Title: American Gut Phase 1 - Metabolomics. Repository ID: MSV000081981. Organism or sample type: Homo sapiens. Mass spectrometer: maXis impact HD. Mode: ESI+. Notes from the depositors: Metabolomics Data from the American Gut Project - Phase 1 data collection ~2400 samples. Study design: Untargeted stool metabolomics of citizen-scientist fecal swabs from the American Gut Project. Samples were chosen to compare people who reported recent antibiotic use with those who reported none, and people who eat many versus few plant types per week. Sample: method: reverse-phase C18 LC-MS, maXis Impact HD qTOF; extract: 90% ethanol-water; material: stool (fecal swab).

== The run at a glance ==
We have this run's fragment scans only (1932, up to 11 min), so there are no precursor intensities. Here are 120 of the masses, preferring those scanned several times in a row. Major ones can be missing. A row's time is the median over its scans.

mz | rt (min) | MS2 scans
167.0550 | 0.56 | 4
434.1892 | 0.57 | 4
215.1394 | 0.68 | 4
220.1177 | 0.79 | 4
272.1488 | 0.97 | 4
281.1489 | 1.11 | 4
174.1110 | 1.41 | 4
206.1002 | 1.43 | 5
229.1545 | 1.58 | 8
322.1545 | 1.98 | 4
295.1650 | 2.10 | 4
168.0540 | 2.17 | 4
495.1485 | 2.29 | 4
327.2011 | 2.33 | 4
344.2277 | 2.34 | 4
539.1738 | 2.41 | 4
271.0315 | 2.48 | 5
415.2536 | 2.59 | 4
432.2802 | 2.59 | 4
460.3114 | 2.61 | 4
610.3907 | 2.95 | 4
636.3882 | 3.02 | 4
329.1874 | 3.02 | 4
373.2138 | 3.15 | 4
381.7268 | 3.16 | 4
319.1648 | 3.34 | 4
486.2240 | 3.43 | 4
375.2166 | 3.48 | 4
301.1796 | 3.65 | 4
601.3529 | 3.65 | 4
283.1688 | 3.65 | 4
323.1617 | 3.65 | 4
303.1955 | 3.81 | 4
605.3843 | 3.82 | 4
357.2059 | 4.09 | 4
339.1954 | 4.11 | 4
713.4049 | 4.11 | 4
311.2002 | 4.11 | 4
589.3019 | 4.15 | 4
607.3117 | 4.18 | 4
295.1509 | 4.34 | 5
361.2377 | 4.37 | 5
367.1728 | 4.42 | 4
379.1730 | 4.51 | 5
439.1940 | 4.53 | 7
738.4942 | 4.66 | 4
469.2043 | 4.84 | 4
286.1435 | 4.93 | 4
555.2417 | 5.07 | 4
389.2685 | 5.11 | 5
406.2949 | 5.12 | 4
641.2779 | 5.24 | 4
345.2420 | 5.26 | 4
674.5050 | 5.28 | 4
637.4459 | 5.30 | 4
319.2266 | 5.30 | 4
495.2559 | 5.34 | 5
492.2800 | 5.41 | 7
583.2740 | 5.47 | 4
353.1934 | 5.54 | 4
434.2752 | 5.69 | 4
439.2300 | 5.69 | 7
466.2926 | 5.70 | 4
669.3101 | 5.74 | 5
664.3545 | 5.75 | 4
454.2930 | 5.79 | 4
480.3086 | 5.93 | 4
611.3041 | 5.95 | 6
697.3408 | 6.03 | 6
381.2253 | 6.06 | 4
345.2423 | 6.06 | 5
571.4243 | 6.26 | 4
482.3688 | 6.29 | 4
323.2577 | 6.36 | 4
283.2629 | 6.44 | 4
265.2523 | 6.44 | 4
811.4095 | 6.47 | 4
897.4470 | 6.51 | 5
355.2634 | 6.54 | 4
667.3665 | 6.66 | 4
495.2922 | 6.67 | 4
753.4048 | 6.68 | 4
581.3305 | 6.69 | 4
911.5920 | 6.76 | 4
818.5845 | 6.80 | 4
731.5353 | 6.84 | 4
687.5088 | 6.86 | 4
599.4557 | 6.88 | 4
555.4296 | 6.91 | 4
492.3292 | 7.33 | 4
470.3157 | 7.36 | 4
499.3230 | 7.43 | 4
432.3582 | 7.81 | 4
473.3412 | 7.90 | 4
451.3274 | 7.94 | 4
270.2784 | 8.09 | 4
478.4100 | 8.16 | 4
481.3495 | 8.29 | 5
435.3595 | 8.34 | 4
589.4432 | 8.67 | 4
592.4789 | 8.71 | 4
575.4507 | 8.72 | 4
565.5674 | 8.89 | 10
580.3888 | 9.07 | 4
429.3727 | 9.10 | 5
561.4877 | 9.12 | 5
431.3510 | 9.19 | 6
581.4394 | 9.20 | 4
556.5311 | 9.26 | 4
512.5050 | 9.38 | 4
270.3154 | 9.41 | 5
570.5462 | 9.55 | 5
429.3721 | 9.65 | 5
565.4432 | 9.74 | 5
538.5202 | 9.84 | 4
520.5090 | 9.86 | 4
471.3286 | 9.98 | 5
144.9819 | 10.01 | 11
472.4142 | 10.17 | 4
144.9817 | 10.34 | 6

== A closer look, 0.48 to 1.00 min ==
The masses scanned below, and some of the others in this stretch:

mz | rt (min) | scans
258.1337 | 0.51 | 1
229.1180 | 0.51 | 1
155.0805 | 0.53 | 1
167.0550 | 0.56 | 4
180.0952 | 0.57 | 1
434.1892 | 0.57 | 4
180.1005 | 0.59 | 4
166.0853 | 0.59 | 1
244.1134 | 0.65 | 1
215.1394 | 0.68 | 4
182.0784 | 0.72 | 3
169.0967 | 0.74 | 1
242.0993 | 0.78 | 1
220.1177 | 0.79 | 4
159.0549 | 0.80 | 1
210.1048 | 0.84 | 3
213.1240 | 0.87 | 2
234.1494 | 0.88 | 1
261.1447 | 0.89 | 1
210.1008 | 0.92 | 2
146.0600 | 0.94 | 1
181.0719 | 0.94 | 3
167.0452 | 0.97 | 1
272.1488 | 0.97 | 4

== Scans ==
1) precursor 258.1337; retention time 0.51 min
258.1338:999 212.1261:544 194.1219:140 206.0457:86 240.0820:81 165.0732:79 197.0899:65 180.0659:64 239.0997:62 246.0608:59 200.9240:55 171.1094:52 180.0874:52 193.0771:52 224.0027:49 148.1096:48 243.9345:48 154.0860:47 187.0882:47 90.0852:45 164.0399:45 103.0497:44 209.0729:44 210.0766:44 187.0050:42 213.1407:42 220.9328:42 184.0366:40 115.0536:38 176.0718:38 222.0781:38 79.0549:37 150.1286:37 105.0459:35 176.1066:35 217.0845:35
Fragments with one fitting formula: 154.0860 C8H12NO2+. No formula scored well. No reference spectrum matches.

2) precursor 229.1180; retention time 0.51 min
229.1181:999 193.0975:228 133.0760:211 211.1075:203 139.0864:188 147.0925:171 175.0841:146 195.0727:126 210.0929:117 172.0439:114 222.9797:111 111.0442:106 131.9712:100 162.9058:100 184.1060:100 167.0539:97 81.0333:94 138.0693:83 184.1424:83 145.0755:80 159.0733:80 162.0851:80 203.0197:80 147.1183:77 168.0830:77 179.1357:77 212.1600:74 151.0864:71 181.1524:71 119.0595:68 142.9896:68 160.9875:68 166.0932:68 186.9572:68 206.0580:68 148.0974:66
Composition C10H17N2O4+; not identified further.

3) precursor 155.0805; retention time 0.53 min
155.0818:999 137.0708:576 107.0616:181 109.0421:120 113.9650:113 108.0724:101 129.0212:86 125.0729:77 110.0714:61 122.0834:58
Precursor loses H2O to 137.0708. Fragments with one fitting formula: 137.0708 C7H9N2O+, 110.0714 C5H8N3+. No formula scored well. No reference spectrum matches.

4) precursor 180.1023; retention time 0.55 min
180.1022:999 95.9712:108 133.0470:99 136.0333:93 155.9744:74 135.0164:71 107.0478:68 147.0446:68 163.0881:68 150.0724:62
Best ion formula, uncertain: C10H14NO2+. A better scan would help confirm this.

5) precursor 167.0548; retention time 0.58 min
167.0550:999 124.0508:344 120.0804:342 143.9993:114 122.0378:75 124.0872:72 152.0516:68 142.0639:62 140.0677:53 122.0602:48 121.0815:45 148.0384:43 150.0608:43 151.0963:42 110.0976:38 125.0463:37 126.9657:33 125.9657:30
No formula scored well. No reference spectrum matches.

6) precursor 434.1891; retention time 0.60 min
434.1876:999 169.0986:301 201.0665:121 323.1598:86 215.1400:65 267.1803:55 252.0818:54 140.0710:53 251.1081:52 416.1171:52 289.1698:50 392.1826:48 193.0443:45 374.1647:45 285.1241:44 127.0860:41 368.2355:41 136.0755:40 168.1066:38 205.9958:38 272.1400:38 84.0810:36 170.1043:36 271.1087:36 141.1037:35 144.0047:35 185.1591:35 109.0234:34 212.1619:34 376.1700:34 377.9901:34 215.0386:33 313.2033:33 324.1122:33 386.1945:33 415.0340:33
Fragments with one fitting formula: 136.0755 C8H10NO+, 127.0860 C6H11N2O+, 84.0810 C5H10N+. No formula scored well. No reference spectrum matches.

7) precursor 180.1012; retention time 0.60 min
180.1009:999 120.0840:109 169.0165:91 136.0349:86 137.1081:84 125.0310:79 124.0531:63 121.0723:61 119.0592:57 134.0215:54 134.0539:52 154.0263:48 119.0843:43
Best ion formula, uncertain: C10H14NO2+. A better scan would help confirm this.

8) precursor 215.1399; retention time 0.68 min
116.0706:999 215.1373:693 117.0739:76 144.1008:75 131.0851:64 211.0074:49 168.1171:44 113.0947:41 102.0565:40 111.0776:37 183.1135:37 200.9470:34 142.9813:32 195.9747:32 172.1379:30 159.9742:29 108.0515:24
Fragments with one fitting formula: 116.0706 C5H10NO2+. No formula scored well. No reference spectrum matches.

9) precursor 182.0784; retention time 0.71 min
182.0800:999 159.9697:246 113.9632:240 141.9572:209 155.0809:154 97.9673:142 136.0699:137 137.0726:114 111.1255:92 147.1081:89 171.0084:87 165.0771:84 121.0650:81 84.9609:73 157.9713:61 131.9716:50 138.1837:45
Reads as inorganic or metal-containing ion. A better scan would help confirm this.

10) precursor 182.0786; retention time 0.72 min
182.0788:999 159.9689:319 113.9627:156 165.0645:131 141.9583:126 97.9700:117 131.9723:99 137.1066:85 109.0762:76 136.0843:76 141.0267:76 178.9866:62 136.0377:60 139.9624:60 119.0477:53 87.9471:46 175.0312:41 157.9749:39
Reads as inorganic or metal-containing ion. A better scan would help confirm this.

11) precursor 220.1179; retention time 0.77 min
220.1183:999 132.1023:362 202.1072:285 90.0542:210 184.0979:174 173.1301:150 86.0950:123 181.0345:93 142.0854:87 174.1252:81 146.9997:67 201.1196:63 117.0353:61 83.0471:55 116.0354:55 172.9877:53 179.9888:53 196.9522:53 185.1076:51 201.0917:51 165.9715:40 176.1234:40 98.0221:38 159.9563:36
C9H18NO5+; most likely C9H17NO5 as [M+H]+. No structure assigned.

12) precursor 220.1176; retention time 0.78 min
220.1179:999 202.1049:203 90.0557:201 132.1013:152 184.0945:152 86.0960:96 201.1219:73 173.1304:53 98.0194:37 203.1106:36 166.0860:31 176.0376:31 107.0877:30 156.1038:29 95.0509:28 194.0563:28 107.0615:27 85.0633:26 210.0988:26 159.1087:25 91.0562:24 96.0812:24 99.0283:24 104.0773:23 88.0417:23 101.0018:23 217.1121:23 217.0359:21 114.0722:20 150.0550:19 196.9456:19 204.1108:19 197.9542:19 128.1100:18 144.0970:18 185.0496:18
Composition C9H18NO5+; not identified further.

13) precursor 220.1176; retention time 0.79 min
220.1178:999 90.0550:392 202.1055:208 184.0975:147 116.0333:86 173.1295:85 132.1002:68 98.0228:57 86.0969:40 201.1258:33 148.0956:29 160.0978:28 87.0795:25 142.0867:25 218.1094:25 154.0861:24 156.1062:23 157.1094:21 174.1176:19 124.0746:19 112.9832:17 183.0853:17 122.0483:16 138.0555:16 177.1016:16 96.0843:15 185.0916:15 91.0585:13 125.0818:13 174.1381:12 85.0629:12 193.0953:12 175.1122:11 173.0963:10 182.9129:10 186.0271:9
Composition C9H18NO5+; not identified further. A better scan would help confirm this.
Ranked candidates for C9H17NO5 [M+H]+:
- pantothenic acid, CC(C)(CO)C(O)C(=O)NCCC(=O)O, p=0.32
- other, p=0.68
Assigned peaks:
- 220.1178 = C9H18NO5+ precursor
- 154.0861 = C8H12NO2+
- 142.0867 = C7H12NO2+
- 124.0746 = C7H10NO+
- 116.0333 = C4H6NO3+
- 98.0228 = C4H4NO2+
- 90.0550 = C3H8NO2+
- 87.0795 = C5H11O+
- 86.0969 = C5H12N+

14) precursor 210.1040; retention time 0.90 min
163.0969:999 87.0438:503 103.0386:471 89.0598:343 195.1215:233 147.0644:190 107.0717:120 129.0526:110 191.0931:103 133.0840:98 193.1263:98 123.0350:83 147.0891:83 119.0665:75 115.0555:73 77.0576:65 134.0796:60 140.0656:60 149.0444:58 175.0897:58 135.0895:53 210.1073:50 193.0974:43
No formula scored well. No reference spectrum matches.

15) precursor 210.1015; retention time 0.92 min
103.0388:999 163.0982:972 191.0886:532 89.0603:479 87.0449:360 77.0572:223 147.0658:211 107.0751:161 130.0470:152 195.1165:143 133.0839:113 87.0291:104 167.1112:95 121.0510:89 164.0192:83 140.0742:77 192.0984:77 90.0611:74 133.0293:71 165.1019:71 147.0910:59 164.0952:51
Fragments with one fitting formula: 165.1019 C9H13N2O+, 147.0910 C9H11N2+. No formula scored well. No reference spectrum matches.

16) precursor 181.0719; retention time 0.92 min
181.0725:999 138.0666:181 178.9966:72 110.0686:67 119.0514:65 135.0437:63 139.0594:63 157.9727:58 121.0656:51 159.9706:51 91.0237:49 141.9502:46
[M+H]+ of C7H8N4O2; best candidate, uncertain: Theobromine, Cn1cnc2c1c(=O)[nH]c(=O)n2C.

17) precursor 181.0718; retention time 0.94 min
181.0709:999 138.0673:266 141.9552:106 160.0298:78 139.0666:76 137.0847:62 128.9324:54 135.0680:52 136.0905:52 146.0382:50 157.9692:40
Best ion formula, uncertain: C7H9N4O2+.

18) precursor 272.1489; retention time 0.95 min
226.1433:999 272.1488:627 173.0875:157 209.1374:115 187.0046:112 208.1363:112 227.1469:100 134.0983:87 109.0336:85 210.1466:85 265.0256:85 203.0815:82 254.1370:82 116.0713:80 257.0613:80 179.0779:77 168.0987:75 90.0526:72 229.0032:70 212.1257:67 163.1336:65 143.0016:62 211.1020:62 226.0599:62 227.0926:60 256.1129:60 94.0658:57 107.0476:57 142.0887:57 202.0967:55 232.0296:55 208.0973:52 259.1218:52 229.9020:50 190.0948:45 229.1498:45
C13H22NO5+; most likely C13H21NO5 as [M+H]+. No structure assigned. Class: Carboxylic acids and derivatives.
Assigned peaks:
- 272.1488 = C13H22NO5+ precursor
- 226.1433 = C12H20NO3+
- 208.0973 = C11H14NO3+
- 163.1336 = C8H19O3+
- 116.0713 = C5H10NO2+
- 94.0658 = C6H8N+

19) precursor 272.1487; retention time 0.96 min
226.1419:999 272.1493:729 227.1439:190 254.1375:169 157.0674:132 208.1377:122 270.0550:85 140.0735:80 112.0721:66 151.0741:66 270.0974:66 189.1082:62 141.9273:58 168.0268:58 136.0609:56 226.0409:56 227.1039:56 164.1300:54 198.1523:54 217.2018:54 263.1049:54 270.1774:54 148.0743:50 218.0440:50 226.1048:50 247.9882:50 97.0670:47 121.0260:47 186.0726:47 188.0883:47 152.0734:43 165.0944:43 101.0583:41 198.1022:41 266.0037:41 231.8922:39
Best ion formula, uncertain: C13H22NO5+. A better scan would help confirm this.

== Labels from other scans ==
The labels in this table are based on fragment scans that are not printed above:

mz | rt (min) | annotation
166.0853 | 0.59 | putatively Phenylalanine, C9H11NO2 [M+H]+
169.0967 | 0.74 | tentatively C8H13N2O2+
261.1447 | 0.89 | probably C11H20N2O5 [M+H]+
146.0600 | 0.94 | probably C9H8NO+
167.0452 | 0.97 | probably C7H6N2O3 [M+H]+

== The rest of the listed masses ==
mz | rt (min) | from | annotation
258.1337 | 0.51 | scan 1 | unassigned
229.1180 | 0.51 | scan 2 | probably C10H17N2O4+
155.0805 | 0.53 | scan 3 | unassigned
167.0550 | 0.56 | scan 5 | unassigned
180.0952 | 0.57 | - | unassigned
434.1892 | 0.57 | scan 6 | unassigned
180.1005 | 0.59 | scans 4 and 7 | tentatively C10H14NO2+
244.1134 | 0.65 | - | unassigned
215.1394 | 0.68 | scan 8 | unassigned
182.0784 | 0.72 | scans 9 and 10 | probably an inorganic or metal-containing ion
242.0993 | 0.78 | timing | probably [M+Na]+ of the molecule that gives 220.1177 (C9H17NO5)
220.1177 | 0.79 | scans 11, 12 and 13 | probably C9H17NO5 [M+H]+
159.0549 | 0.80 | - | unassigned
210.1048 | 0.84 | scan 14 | unassigned
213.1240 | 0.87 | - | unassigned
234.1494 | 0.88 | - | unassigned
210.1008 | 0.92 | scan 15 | unassigned
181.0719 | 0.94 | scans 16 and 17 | tentatively Theobromine, C7H8N4O2 [M+H]+
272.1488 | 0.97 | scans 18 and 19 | probably C13H21NO5 [M+H]+

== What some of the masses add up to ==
- At 0.79 min, 2 masses probably come from one molecule, C9H17NO5: 220.1177 [M+H]+ and 242.0993 [M+Na]+.